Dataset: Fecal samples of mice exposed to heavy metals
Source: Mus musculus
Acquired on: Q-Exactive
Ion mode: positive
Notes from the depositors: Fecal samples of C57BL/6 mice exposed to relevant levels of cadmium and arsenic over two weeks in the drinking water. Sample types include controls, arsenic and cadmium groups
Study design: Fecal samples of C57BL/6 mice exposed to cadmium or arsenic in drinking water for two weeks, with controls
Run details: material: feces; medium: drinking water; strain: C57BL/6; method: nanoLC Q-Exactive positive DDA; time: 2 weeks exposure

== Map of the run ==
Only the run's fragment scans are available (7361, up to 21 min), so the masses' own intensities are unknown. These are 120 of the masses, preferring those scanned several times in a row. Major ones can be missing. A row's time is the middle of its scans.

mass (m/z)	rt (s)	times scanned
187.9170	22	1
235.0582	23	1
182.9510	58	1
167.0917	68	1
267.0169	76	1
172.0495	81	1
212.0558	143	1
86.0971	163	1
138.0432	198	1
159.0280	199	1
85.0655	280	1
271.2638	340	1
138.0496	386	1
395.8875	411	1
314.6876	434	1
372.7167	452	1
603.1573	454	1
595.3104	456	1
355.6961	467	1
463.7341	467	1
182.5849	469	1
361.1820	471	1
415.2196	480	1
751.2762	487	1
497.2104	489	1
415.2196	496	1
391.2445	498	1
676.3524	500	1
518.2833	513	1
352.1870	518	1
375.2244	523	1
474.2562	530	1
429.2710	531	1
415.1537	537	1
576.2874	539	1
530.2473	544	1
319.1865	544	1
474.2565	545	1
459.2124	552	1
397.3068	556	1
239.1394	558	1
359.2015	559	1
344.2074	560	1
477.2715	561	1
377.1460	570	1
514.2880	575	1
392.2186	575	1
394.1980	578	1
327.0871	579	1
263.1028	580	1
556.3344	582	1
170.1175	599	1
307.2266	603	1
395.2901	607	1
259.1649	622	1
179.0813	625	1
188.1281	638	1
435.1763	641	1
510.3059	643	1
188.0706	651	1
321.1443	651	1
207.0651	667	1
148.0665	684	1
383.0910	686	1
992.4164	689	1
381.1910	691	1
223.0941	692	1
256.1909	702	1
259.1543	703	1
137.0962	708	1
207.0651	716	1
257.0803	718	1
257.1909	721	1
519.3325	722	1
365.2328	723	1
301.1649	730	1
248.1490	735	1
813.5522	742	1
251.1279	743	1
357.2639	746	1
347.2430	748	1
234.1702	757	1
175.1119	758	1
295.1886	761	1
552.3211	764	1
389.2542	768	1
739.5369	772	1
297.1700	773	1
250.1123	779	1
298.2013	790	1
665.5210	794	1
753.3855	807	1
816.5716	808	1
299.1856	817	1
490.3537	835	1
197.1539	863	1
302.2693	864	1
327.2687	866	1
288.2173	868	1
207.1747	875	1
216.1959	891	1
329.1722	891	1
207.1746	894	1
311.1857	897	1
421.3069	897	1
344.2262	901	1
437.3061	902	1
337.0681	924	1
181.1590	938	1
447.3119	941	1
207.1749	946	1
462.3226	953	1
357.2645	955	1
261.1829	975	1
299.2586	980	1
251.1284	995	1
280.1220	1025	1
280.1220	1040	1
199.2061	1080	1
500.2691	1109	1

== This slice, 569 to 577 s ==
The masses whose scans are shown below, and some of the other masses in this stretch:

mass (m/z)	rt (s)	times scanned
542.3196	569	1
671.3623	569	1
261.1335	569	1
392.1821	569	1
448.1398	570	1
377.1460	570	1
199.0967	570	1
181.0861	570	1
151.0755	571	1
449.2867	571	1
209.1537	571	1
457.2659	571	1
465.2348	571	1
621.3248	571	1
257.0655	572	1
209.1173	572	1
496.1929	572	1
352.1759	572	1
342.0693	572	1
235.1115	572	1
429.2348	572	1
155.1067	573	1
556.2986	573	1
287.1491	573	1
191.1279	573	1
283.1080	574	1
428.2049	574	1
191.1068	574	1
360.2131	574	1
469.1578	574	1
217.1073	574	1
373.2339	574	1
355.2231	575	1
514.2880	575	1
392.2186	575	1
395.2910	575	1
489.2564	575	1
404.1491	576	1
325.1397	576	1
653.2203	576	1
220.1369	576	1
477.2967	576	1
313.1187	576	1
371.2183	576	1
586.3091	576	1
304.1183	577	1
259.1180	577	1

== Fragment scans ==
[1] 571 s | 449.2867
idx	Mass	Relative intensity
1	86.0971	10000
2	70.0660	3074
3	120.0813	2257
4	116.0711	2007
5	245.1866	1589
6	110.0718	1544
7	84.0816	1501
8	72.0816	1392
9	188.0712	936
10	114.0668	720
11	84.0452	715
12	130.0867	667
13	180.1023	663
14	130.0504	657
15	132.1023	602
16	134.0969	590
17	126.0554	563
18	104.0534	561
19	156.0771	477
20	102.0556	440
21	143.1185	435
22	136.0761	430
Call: By mass alone: 134.0969 C9H12N+, 130.0504 C5H8NO3+, 120.0813 C8H10N+, 116.0711 C5H10NO2+, 114.0668 C4H8N3O+, 110.0718 C5H8N3+, 86.0971 C5H12N+, 84.0816 C5H10N+, 84.0452 C4H6NO+, 72.0816 C4H10N+, 70.0660 C4H8N+. No confident formula. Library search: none.

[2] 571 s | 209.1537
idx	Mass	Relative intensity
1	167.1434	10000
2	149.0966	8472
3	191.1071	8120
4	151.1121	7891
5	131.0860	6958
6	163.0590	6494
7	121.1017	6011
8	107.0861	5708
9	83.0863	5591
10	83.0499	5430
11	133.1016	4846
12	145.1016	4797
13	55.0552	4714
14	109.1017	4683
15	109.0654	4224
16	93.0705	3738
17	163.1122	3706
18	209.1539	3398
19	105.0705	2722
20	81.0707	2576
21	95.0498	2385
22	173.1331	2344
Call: Ion formula C13H21O2+; adduct and structure open.
Peak formulas, by exact mass:
  m/z 209.1539 C13H21O2+ (precursor)
  m/z 173.1331 C13H17+ (2 H2O lost)
  m/z 167.1434 C11H19O+ (C2H2O lost)
  m/z 163.1122 C11H15O+ (C2H6O lost)
  m/z 151.1121 C10H15O+ (C3H6O lost)
  m/z 149.0966 C10H13O+ (C3H8O lost)
  m/z 145.1016 C11H13+
  m/z 133.1016 C10H13+ (C3H8O2 lost)
  m/z 131.0860 C10H11+
  m/z 121.1017 C9H13+ (C4H8O2 lost)
  m/z 109.1017 C8H13+ (C5H8O2 lost)
  m/z 109.0654 C7H9O+ (C6H12O lost)
  m/z 107.0861 C8H11+ (C5H10O2 lost)
  m/z 105.0705 C8H9+ (C5H12O2 lost)
  m/z 95.0498 C6H7O+ (C7H14O lost)
  m/z 93.0705 C7H9+ (C6H12O2 lost)
  m/z 83.0863 C6H11+ (C7H10O2 lost)
  m/z 83.0499 C5H7O+ (C8H14O lost)
  m/z 81.0707 C6H9+ (C7H12O2 lost)
  m/z 55.0552 C4H7+ (C9H14O2 lost)

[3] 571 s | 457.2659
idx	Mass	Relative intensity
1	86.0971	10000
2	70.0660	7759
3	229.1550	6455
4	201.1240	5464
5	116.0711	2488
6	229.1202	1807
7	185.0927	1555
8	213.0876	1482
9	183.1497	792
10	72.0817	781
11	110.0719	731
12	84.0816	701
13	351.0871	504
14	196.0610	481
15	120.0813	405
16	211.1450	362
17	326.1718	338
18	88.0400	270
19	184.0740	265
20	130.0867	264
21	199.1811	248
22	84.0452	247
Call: Likely formula C21H36N4O7 ([M+H]+, ion C21H37N4O7+).
Peak formulas, by exact mass:
  m/z 229.1550 C11H21N2O3+
  m/z 229.1202 C10H17N2O4+
  m/z 213.0876 C9H13N2O4+
  m/z 201.1240 C9H17N2O3+
  m/z 196.0610 C9H10NO4+
  m/z 185.0927 C8H13N2O3+
  m/z 183.1497 C10H19N2O+
  m/z 120.0813 C8H10N+
  m/z 116.0711 C5H10NO2+
  m/z 110.0719 C5H8N3+
  m/z 86.0971 C5H12N+
  m/z 84.0816 C5H10N+
  m/z 72.0817 C4H10N+
  m/z 70.0660 C4H8N+

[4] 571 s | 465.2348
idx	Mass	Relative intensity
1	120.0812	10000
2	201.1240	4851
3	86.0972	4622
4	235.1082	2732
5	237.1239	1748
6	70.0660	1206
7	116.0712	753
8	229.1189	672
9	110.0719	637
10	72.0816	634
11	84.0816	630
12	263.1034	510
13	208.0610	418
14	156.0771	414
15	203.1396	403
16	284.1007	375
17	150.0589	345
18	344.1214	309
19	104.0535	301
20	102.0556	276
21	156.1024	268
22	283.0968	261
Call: Likely formula C22H32N4O7 ([M+H]+, ion C22H33N4O7+). This scan alone may not settle the call.
Peak formulas, by exact mass:
  m/z 263.1034 C13H15N2O4+
  m/z 237.1239 C12H17N2O3+
  m/z 235.1082 C12H15N2O3+
  m/z 229.1189 C10H17N2O4+
  m/z 208.0610 C10H10NO4+
  m/z 203.1396 C9H19N2O3+
  m/z 201.1240 C9H17N2O3+
  m/z 156.0771 C6H10N3O2+
  m/z 120.0812 C8H10N+
  m/z 116.0712 C5H10NO2+
  m/z 110.0719 C5H8N3+
  m/z 86.0972 C5H12N+
  m/z 84.0816 C5H10N+
  m/z 72.0816 C4H10N+
  m/z 70.0660 C4H8N+

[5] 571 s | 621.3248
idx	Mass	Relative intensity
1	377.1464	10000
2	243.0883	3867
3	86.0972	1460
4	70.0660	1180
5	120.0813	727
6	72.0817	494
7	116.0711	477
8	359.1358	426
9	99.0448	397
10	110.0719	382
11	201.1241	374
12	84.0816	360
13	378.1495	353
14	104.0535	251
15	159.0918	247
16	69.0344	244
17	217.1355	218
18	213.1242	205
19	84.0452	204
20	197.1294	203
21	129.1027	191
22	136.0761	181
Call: By mass alone: 120.0813 C8H10N+, 86.0972 C5H12N+, 70.0660 C4H8N+. No confident formula. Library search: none.

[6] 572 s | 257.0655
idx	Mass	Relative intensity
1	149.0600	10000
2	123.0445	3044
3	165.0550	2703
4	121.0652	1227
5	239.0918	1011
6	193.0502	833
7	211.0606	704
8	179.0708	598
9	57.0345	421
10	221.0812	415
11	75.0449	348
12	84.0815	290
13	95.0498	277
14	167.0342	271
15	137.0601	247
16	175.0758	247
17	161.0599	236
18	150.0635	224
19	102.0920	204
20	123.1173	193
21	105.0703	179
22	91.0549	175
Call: Likely formula C11H12O7 ([M+H]+, ion C11H13O7+).
Peak formulas, by exact mass:
  m/z 211.0606 C10H11O5+ (CH2O2 lost)
  m/z 193.0502 C10H9O4+ (CH2O2 + H2O lost)
  m/z 179.0708 C10H11O3+ (CH2O4 lost)
  m/z 165.0550 C9H9O3+ (C2H4O4 lost)
  m/z 149.0600 C9H9O2+ (C2H4O5 lost)
  m/z 123.0445 C7H7O2+ (C4H6O5 lost)
  m/z 121.0652 C8H9O+ (C3H4O6 lost)
  m/z 57.0345 C3H5O+

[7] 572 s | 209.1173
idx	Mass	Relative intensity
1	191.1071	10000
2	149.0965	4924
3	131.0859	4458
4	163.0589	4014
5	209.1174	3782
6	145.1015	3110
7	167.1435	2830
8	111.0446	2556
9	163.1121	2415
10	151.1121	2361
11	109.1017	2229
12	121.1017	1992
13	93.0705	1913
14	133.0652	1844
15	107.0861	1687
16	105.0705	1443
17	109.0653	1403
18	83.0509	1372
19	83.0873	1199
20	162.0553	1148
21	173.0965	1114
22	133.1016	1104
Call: Ion formula C12H17O3+; adduct and structure open. May be an in-source fragment.
Peak formulas, by exact mass:
  m/z 209.1174 C12H17O3+ (precursor)
  m/z 191.1071 C12H15O2+ (H2O lost)
  m/z 173.0965 C12H13O+ (2 H2O lost)
  m/z 163.1121 C11H15O+ (CH2O2 lost)
  m/z 151.1121 C10H15O+ (C2H2O2 lost)
  m/z 149.0965 C10H13O+ (C2H4O2 lost)
  m/z 145.1015 C11H13+ (CH2O2 + H2O lost)
  m/z 133.1016 C10H13+ (C2H4O3 lost)
  m/z 133.0652 C9H9O+ (C3H8O2 lost)
  m/z 131.0859 C10H11+ (C2H6O3 lost)
  m/z 121.1017 C9H13+ (C3H4O3 lost)
  m/z 111.0446 C6H7O2+ (C6H10O lost)
  m/z 109.1017 C8H13+ (C4H4O3 lost)
  m/z 109.0653 C7H9O+ (C5H8O2 lost)
  m/z 107.0861 C8H11+ (C4H6O3 lost)
  m/z 105.0705 C8H9+ (C4H8O3 lost)
  m/z 93.0705 C7H9+ (C5H8O3 lost)

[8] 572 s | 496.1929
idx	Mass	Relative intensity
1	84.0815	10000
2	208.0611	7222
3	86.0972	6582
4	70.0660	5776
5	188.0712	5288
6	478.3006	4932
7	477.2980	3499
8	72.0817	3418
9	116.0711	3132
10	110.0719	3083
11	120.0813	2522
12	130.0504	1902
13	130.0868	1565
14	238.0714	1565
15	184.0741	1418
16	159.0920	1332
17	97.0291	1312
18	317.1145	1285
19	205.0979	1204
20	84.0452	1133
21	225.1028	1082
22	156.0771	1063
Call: Ion formula probably C18H36NNaO11P+. Another ion of the same compound would help confirm this.
Peak formulas, by exact mass:
  m/z 317.1145 C12H23NaO6P+ (C6H13NO5 lost)
  m/z 238.0714 C11H12NO5+
  m/z 208.0611 C10H10NO4+
  m/z 205.0979 C7H19NaO3P+
  m/z 188.0712 C11H10NO2+
  m/z 130.0868 C6H12NO2+
  m/z 130.0504 C5H8NO3+
  m/z 120.0813 C8H10N+
  m/z 116.0711 C5H10NO2+
  m/z 97.0291 C5H5O2+
  m/z 86.0972 C5H12N+
  m/z 84.0815 C5H10N+
  m/z 84.0452 C4H6NO+
  m/z 72.0817 C4H10N+
  m/z 70.0660 C4H8N+

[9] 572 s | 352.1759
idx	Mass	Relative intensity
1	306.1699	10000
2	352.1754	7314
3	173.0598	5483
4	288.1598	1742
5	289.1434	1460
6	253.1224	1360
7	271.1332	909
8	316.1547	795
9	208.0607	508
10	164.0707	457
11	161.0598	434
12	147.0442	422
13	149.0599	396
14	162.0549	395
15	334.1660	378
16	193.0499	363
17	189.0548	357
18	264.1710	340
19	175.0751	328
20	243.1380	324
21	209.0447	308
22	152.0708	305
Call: Likely formula C18H25NO6 ([M+H]+, ion C18H26NO6+).
Peak formulas, by exact mass:
  m/z 352.1754 C18H26NO6+ (precursor)
  m/z 316.1547 C18H22NO4+ (2 H2O lost)
  m/z 306.1699 C17H24NO4+ (CH2O2 lost)
  m/z 289.1434 C17H21O4+ (CH5NO2 lost)
  m/z 288.1598 C17H22NO3+ (CH2O2 + H2O lost)
  m/z 271.1332 C17H19O3+
  m/z 253.1224 C17H17O2+
  m/z 208.0607 C10H10NO4+ (C8H16O2 lost)
  m/z 173.0598 C11H9O2+ (C7H17NO4 lost)
  m/z 164.0707 C9H10NO2+ (C9H16O4 lost)
  m/z 161.0598 C10H9O2+ (C8H17NO4 lost)
  m/z 147.0442 C9H7O2+
Candidates for C18H25NO6 [M+H]+, with the chance of each:
  O=C(O)CCCCCCCC1NC(C(=O)O)Cc2cc(O)c(O)cc21 (in silico): 15%
  something else: 85%

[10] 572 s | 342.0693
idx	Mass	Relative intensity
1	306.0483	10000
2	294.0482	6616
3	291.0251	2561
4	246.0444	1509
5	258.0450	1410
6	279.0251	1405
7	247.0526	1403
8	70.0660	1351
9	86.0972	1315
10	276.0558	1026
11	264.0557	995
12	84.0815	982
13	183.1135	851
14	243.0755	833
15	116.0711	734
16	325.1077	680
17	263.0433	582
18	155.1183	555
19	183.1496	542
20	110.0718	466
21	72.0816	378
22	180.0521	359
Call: Neutral losses: 2 H2O to 306.0483. By mass alone: 116.0711 C5H10NO2+, 86.0972 C5H12N+, 84.0815 C5H10N+, 70.0660 C4H8N+. No confident formula. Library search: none.

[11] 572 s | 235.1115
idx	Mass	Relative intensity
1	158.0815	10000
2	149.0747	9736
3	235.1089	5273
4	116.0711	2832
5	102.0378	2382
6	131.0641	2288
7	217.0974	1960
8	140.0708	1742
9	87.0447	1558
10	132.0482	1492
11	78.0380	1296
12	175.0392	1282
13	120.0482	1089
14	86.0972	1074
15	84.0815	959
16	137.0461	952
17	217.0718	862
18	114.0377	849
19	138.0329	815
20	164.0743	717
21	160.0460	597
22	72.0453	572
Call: Formula candidates: C9H19N2O3S+, score 0.87. Top candidate: [M+H]+ of C9H18N2O3S. If C9H19N2O3S+: fragment formulas: 164.0743 C6H14NO2S+, 158.0815 C7H12NO3+, 149.0747 C5H13N2OS+, 140.0708 C7H10NO2+, 132.0482 C5H10NOS+, 131.0641 C5H11N2S+, 120.0482 C4H10NOS+, 116.0711 C5H10NO2+, 114.0377 C5H8NS+, 102.0378 C4H8NS+, 87.0447 C4H7O2+, 86.0972 C5H12N+, 84.0815 C5H10N+, 78.0380 C2H8NS+, 72.0453 C3H6NO+. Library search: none.

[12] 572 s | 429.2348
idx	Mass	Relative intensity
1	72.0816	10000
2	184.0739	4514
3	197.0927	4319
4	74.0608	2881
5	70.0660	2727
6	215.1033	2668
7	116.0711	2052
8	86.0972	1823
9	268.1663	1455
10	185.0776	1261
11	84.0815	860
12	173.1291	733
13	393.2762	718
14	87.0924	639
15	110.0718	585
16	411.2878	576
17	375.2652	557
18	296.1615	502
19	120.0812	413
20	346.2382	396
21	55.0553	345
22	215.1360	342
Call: By mass alone: 116.0711 C5H10NO2+, 110.0718 C5H8N3+, 87.0924 C4H11N2+, 86.0972 C5H12N+, 84.0815 C5H10N+, 74.0608 C3H8NO+, 72.0816 C4H10N+, 70.0660 C4H8N+. No confident formula. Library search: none.

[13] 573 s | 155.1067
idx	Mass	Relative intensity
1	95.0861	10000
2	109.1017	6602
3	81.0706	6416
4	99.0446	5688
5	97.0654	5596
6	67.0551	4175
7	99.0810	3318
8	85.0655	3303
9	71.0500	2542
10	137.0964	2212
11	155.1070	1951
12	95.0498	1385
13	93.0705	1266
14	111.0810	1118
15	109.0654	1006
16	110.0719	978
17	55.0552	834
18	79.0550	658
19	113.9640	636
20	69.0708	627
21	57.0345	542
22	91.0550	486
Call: Ion formula C9H15O2+; adduct and structure open.
Peak formulas, by exact mass:
  m/z 155.1070 C9H15O2+ (precursor)
  m/z 137.0964 C9H13O+ (H2O lost)
  m/z 111.0810 C7H11O+ (C2H4O lost)
  m/z 109.1017 C8H13+ (CH2O2 lost)
  m/z 109.0654 C7H9O+ (C2H6O lost)
  m/z 99.0810 C6H11O+ (C3H4O lost)
  m/z 99.0446 C5H7O2+ (C4H8 lost)
  m/z 97.0654 C6H9O+ (C3H6O lost)
  m/z 95.0861 C7H11+ (C2H4O2 lost)
  m/z 95.0498 C6H7O+ (C3H8O lost)
  m/z 93.0705 C7H9+ (C2H6O2 lost)
  m/z 91.0550 C7H7+
  m/z 85.0655 C5H9O+ (C4H6O lost)
  m/z 81.0706 C6H9+ (C3H6O2 lost)
  m/z 79.0550 C6H7+ (C3H8O2 lost)
  m/z 71.0500 C4H7O+ (C5H8O lost)
  m/z 69.0708 C5H9+ (C4H6O2 lost)
  m/z 67.0551 C5H7+ (C4H8O2 lost)
  m/z 57.0345 C3H5O+ (C6H10O lost)
  m/z 55.0552 C4H7+ (C5H8O2 lost)

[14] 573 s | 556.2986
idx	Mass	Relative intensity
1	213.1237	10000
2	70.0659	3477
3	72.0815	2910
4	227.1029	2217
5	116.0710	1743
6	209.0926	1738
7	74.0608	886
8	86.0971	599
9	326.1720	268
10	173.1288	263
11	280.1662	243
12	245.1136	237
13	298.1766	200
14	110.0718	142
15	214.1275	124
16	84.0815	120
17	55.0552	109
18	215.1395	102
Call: Ion formula C25H42N5O9+; adduct and structure open. Likely class: Polypeptides.
Peak formulas, by exact mass:
  m/z 227.1029 C10H15N2O4+
  m/z 213.1237 C10H17N2O3+
  m/z 209.0926 C10H13N2O3+
  m/z 116.0710 C5H10NO2+
  m/z 86.0971 C5H12N+
  m/z 74.0608 C3H8NO+
  m/z 72.0815 C4H10N+
  m/z 70.0659 C4H8N+

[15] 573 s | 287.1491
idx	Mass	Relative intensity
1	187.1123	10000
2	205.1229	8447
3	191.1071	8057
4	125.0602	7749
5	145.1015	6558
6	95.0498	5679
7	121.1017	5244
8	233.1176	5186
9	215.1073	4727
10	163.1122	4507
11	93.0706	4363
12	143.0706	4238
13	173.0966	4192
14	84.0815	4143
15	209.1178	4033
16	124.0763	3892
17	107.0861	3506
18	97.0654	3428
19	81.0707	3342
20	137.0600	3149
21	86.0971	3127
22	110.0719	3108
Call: Neutral losses: 3 H2O to 233.1176, C6H12O6 to 107.0861. By mass alone: 124.0763 C7H10NO+, 121.1017 C9H13+, 107.0861 C8H11+, 97.0654 C6H9O+, 95.0498 C6H7O+, 93.0706 C7H9+, 86.0971 C5H12N+, 84.0815 C5H10N+, 81.0707 C6H9+. No confident formula. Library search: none.

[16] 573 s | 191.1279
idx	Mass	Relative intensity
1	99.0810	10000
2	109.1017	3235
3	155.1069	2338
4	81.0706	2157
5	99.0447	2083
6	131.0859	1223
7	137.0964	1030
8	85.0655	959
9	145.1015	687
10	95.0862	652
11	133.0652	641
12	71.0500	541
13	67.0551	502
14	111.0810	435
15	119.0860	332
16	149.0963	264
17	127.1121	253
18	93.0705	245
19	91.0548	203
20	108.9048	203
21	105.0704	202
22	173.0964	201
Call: Likely formula C9H18O4 ([M+H]+, ion C9H19O4+).
Peak formulas, by exact mass:
  m/z 155.1069 C9H15O2+ (2 H2O lost)
  m/z 137.0964 C9H13O+ (3 H2O lost)
  m/z 111.0810 C7H11O+
  m/z 109.1017 C8H13+
  m/z 99.0810 C6H11O+ (C3H8O3 lost)
  m/z 99.0447 C5H7O2+
  m/z 95.0862 C7H11+
  m/z 85.0655 C5H9O+ (C4H10O3 lost)
  m/z 81.0706 C6H9+
  m/z 71.0500 C4H7O+ (C5H12O3 lost)
  m/z 67.0551 C5H7+

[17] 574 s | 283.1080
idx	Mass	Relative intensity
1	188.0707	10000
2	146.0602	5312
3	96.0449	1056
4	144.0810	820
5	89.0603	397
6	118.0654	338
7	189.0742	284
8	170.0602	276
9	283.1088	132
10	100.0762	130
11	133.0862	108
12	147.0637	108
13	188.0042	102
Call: Ion formula C16H15N2O3+; adduct and structure open.
Peak formulas, by exact mass:
  m/z 283.1088 C16H15N2O3+ (precursor)
  m/z 188.0707 C11H10NO2+ (C5H5NO lost)
  m/z 146.0602 C9H8NO+ (C7H7NO2 lost)
  m/z 144.0810 C10H10N+ (C6H5NO3 lost)
  m/z 96.0449 C5H6NO+ (C11H9NO2 lost)
Candidates for C16H15N2O3 [M]+, with the chance of each:
  O=C(O)C(Cc1c[nH]c2ccccc12)[n+]1cccc(O)c1 (in silico): 23%
  something else: 77%

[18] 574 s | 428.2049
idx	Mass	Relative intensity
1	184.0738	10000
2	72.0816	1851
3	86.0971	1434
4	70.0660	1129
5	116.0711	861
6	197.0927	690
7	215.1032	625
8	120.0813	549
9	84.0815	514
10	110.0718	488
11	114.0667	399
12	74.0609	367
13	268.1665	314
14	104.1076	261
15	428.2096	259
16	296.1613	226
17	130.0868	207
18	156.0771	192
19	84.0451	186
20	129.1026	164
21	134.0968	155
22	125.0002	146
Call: Likely formula C17H34NO9P ([M+H]+, ion C17H35NO9P+).
Peak formulas, by exact mass:
  m/z 428.2096 C17H35NO9P+ (precursor)
  m/z 184.0738 C5H15NO4P+
  m/z 120.0813 C8H10N+
  m/z 116.0711 C5H10NO2+
  m/z 86.0971 C5H12N+
  m/z 84.0815 C5H10N+
  m/z 72.0816 C4H10N+
  m/z 70.0660 C4H8N+

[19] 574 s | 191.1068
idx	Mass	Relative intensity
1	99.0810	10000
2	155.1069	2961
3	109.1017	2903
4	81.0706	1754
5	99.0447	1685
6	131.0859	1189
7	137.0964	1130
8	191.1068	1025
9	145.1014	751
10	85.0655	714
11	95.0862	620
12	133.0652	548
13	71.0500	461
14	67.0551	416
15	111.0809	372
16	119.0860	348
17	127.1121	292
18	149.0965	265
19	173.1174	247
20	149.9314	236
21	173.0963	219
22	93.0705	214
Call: Ion formula C12H15O2+; adduct and structure open. May be an in-source fragment.
Peak formulas, by exact mass:
  m/z 191.1068 C12H15O2+ (precursor)
  m/z 145.1014 C11H13+ (CH2O2 lost)
  m/z 137.0964 C9H13O+ (C3H2O lost)
  m/z 133.0652 C9H9O+ (C3H6O lost)
  m/z 131.0859 C10H11+ (C2H4O2 lost)
  m/z 109.1017 C8H13+ (C4H2O2 lost)
  m/z 99.0810 C6H11O+ (C6H4O lost)
  m/z 99.0447 C5H7O2+ (C7H8 lost)
  m/z 95.0862 C7H11+ (C5H4O2 lost)
  m/z 85.0655 C5H9O+ (C7H6O lost)
  m/z 81.0706 C6H9+ (C6H6O2 lost)
  m/z 71.0500 C4H7O+ (C8H8O lost)
  m/z 67.0551 C5H7+ (C7H8O2 lost)

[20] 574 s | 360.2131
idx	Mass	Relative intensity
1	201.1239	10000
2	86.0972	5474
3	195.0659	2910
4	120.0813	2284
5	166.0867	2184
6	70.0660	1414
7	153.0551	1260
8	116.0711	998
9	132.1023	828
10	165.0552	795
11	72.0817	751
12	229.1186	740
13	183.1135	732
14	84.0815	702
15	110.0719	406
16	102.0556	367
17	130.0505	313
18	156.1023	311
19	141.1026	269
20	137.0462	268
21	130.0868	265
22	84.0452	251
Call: Likely formula C16H29N3O6 ([M+H]+, ion C16H30N3O6+).
Peak formulas, by exact mass:
  m/z 229.1186 C10H17N2O4+ (C6H13NO2 lost)
  m/z 201.1239 C9H17N2O3+ (C7H13NO3 lost)
  m/z 195.0659 C10H11O4+
  m/z 183.1135 C9H15N2O2+ (C7H15NO4 lost)
  m/z 166.0867 C9H12NO2+ (C7H18N2O4 lost)
  m/z 165.0552 C9H9O3+
  m/z 153.0551 C8H9O3+
  m/z 132.1023 C6H14NO2+
  m/z 120.0813 C8H10N+
  m/z 116.0711 C5H10NO2+
  m/z 110.0719 C5H8N3+
  m/z 86.0972 C5H12N+
  m/z 84.0815 C5H10N+
  m/z 72.0817 C4H10N+
  m/z 70.0660 C4H8N+
Candidates for C16H29N3O6 [M+H]+, with the chance of each:
  Asp-Ile-Ile, CCC(C)C(NC(=O)C(NC(=O)C(N)CC(=O)O)C(C)CC)C(=O)O: 11%
  Asp-Leu-Ile, CCC(C)C(NC(=O)C(CC(C)C)NC(=O)C(N)CC(=O)O)C(=O)O: 8%
  Asp-Leu-Leu, CC(C)CC(NC(=O)C(CC(C)C)NC(=O)C(N)CC(=O)O)C(=O)O: 7%
  Asp-Ile-Leu, CCC(C)C(NC(=O)C(N)CC(=O)O)C(=O)NC(CC(C)C)C(=O)O: 7%
  something else: 67%

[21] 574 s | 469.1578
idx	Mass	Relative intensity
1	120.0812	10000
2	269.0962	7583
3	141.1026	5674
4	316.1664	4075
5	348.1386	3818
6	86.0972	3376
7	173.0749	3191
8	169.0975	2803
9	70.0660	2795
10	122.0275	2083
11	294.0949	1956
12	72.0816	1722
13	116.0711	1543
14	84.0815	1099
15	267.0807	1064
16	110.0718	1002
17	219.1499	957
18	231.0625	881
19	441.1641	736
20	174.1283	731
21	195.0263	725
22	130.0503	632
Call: Likely formula C20H28N4O5S2 ([M+H]+, ion C20H29N4O5S2+).
Peak formulas, by exact mass:
  m/z 441.1641 C19H29N4O4S2+ (CO lost)
  m/z 348.1386 C17H22N3O3S+ (C3H7NO2S lost)
  m/z 316.1664 C17H22N3O3+ (C3H7NO2S2 lost)
  m/z 269.0962 C12H17N2O3S+
  m/z 267.0807 C12H15N2O3S+
  m/z 231.0625 C9H15N2OS2+
  m/z 219.1499 C13H19N2O+
  m/z 174.1283 C12H16N+
  m/z 173.0749 C7H13N2OS+
  m/z 169.0975 C8H13N2O2+
  m/z 141.1026 C7H13N2O+
  m/z 130.0503 C5H8NO3+
  m/z 122.0275 C3H8NO2S+
  m/z 120.0812 C8H10N+
  m/z 116.0711 C5H10NO2+
  m/z 110.0718 C5H8N3+
  m/z 86.0972 C5H12N+
  m/z 84.0815 C5H10N+
  m/z 72.0816 C4H10N+
  m/z 70.0660 C4H8N+
Candidates for C20H28N4O5S2 [M+H]+, with the chance of each:
  CC(C)C1NC(=O)C(N)CSSCC(C(=O)O)NC(=O)C(Cc2ccccc2)NC1=O (in silico): 13%
  something else: 87%

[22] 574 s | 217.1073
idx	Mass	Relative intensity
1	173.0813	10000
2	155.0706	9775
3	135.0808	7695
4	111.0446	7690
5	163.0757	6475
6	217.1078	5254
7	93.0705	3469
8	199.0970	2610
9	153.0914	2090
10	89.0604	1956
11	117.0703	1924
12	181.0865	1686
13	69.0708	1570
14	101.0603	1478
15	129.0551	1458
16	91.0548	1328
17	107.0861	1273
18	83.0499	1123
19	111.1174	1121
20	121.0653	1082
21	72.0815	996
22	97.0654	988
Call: Likely formula C10H16O5 ([M+H]+, ion C10H17O5+).
Peak formulas, by exact mass:
  m/z 217.1078 C10H17O5+ (precursor)
  m/z 199.0970 C10H15O4+ (H2O lost)
  m/z 181.0865 C10H13O3+ (2 H2O lost)
  m/z 173.0813 C8H13O4+ (C2H4O lost)
  m/z 163.0757 C10H11O2+ (3 H2O lost)
  m/z 155.0706 C8H11O3+ (C2H6O2 lost)
  m/z 153.0914 C9H13O2+ (CH2O2 + H2O lost)
  m/z 135.0808 C9H11O+
  m/z 129.0551 C6H9O3+ (C4H8O2 lost)
  m/z 121.0653 C8H9O+
  m/z 117.0703 C9H9+
  m/z 111.1174 C8H15+ (C2H2O5 lost)
  m/z 111.0446 C6H7O2+ (C4H10O3 lost)
  m/z 107.0861 C8H11+ (C2H6O5 lost)
  m/z 101.0603 C5H9O2+ (C5H8O3 lost)
  m/z 97.0654 C6H9O+ (C4H8O4 lost)
  m/z 93.0705 C7H9+ (C3H8O5 lost)
  m/z 91.0548 C7H7+
  m/z 89.0604 C4H9O2+ (C6H8O3 lost)
  m/z 83.0499 C5H7O+ (C5H10O4 lost)
  m/z 69.0708 C5H9+ (C5H8O5 lost)

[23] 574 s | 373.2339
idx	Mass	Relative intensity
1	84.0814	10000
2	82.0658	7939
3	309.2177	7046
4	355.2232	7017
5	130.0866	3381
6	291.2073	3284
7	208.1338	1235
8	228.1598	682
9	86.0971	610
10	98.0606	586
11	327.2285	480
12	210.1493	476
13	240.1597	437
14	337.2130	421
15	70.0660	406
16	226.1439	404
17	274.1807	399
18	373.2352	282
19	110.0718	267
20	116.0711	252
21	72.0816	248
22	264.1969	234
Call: Likely formula C18H32N2O6 ([M+H]+, ion C18H33N2O6+).
Peak formulas, by exact mass:
  m/z 373.2352 C18H33N2O6+ (precursor)
  m/z 355.2232 C18H31N2O5+ (H2O lost)
  m/z 337.2130 C18H29N2O4+ (2 H2O lost)
  m/z 327.2285 C17H31N2O4+ (CH2O2 lost)
  m/z 309.2177 C17H29N2O3+ (CH2O2 + H2O lost)
  m/z 291.2073 C17H27N2O2+
  m/z 240.1597 C13H22NO3+ (C5H11NO3 lost)
  m/z 228.1598 C12H22NO3+ (C6H11NO3 lost)
  m/z 226.1439 C12H20NO3+ (C6H13NO3 lost)
  m/z 210.1493 C12H20NO2+ (C6H13NO4 lost)
  m/z 208.1338 C12H18NO2+ (C6H15NO4 lost)
  m/z 130.0866 C6H12NO2+
  m/z 98.0606 C5H8NO+
  m/z 86.0971 C5H12N+
  m/z 84.0814 C5H10N+
  m/z 82.0658 C5H8N+
  m/z 70.0660 C4H8N+

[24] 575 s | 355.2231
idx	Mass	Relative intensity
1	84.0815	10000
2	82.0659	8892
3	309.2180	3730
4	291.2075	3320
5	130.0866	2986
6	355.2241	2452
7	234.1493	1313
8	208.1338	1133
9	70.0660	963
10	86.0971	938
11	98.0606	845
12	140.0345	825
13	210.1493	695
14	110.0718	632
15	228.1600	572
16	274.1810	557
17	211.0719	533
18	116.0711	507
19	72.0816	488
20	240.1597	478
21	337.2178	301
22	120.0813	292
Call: Appears at about the same time as scan 23, and the two masses fit one molecule, C18H32N2O6, as [M+H]+ there and [M+H-H2O]+ here. That would make the ion C18H31N2O5+.
Peak formulas, by exact mass:
  m/z 355.2241 C18H31N2O5+ (precursor)
  m/z 309.2180 C17H29N2O3+ (CH2O2 lost)
  m/z 291.2075 C17H27N2O2+ (CH2O2 + H2O lost)
  m/z 274.1810 C17H24NO2+
  m/z 240.1597 C13H22NO3+ (C5H9NO2 lost)
  m/z 234.1493 C14H20NO2+ (C4H11NO3 lost)
  m/z 228.1600 C12H22NO3+ (C6H9NO2 lost)
  m/z 211.0719 C9H11N2O4+ (C9H20O lost)
  m/z 210.1493 C12H20NO2+ (C6H11NO3 lost)
  m/z 208.1338 C12H18NO2+ (C6H13NO3 lost)
  m/z 140.0345 C6H6NO3+
  m/z 130.0866 C6H12NO2+
  m/z 116.0711 C5H10NO2+
  m/z 98.0606 C5H8NO+
  m/z 86.0971 C5H12N+
  m/z 84.0815 C5H10N+
  m/z 82.0659 C5H8N+
  m/z 72.0816 C4H10N+
  m/z 70.0660 C4H8N+

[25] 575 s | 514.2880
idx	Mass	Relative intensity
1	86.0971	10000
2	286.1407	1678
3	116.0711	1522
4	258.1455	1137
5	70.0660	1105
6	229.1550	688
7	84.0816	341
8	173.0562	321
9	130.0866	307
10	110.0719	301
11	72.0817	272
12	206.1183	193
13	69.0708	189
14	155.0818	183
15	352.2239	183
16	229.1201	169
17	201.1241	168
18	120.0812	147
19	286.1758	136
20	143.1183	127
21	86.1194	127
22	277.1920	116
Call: Likely formula C23H39N5O8 ([M+H]+, ion C23H40N5O8+). Likely class: Polypeptides.
Peak formulas, by exact mass:
  m/z 286.1407 C12H20N3O5+
  m/z 258.1455 C11H20N3O4+
  m/z 229.1550 C11H21N2O3+
  m/z 116.0711 C5H10NO2+
  m/z 86.0971 C5H12N+
  m/z 70.0660 C4H8N+

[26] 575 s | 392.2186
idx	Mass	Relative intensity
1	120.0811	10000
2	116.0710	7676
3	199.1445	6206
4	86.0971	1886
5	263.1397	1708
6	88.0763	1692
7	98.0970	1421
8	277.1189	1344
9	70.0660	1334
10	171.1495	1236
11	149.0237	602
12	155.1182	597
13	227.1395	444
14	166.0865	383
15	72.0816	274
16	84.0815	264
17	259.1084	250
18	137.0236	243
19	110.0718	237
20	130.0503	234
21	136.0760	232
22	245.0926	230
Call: Ion formula probably C20H30N3O5+.
Peak formulas, by exact mass:
  m/z 277.1189 C14H17N2O4+ (C6H13NO lost)
  m/z 263.1397 C14H19N2O3+ (C6H11NO2 lost)
  m/z 227.1395 C11H19N2O3+ (C9H11NO2 lost)
  m/z 199.1445 C10H19N2O2+ (C10H11NO3 lost)
  m/z 171.1495 C9H19N2O+
  m/z 155.1182 C8H15N2O+
  m/z 149.0237 C8H5O3+
  m/z 120.0811 C8H10N+
  m/z 116.0710 C5H10NO2+
  m/z 98.0970 C6H12N+
  m/z 88.0763 C4H10NO+
  m/z 86.0971 C5H12N+
  m/z 70.0660 C4H8N+

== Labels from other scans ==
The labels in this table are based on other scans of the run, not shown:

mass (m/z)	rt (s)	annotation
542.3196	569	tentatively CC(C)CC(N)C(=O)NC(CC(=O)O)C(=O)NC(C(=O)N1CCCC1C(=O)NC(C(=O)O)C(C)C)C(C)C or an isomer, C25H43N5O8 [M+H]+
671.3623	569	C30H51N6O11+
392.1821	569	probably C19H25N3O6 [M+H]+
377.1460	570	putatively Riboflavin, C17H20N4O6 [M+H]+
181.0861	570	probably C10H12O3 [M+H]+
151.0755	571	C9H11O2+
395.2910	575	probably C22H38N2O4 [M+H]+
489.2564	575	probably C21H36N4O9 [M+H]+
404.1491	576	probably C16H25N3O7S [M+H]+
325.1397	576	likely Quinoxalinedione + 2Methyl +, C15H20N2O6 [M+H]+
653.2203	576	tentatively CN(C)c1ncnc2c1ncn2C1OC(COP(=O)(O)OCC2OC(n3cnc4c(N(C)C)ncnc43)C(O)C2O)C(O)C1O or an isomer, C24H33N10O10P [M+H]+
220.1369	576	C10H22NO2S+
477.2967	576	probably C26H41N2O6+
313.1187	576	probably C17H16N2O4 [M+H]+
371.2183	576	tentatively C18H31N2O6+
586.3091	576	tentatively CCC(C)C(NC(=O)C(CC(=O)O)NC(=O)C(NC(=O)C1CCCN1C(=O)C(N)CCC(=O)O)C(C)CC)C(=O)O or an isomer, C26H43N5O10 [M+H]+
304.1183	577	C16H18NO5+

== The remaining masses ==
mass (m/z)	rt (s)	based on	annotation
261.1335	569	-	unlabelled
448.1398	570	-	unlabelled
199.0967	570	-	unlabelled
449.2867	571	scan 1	unlabelled
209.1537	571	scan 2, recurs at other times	C13H21O2+ (perhaps background, or a peak's tail)
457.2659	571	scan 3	probably C21H36N4O7 [M+H]+
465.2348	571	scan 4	probably C22H32N4O7 [M+H]+
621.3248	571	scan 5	unlabelled
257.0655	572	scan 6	probably C11H12O7 [M+H]+
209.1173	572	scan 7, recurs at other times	C12H17O3+ (perhaps background, or a peak's tail)
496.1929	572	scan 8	tentatively C18H36NNaO11P+
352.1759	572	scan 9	probably C18H25NO6 [M+H]+
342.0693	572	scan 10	unlabelled
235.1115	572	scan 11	unlabelled
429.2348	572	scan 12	unlabelled
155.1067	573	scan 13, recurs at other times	C9H15O2+ (perhaps background, or a peak's tail)
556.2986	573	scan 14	C25H42N5O9+
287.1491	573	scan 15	unlabelled
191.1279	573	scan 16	probably C9H18O4 [M+H]+
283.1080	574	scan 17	C16H15N2O3+
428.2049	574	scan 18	probably C17H34NO9P [M+H]+
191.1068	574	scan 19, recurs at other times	C12H15O2+ (perhaps background, or a peak's tail)
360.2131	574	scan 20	probably C16H29N3O6 [M+H]+
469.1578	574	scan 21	probably C20H28N4O5S2 [M+H]+
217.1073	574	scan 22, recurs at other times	probably C10H16O5 [M+H]+ (perhaps background, or a peak's tail)
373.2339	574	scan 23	probably C18H32N2O6 [M+H]+
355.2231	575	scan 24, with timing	probably [M+H-H2O]+ of the molecule that gives 373.2339 (C18H32N2O6)
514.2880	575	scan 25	probably C23H39N5O8 [M+H]+
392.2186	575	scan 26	tentatively C20H30N3O5+
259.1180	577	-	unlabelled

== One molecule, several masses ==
- At 574 s, 2 masses probably come from one molecule, C18H32N2O6: 373.2339 [M+H]+ and 355.2231 [M+H-H2O]+.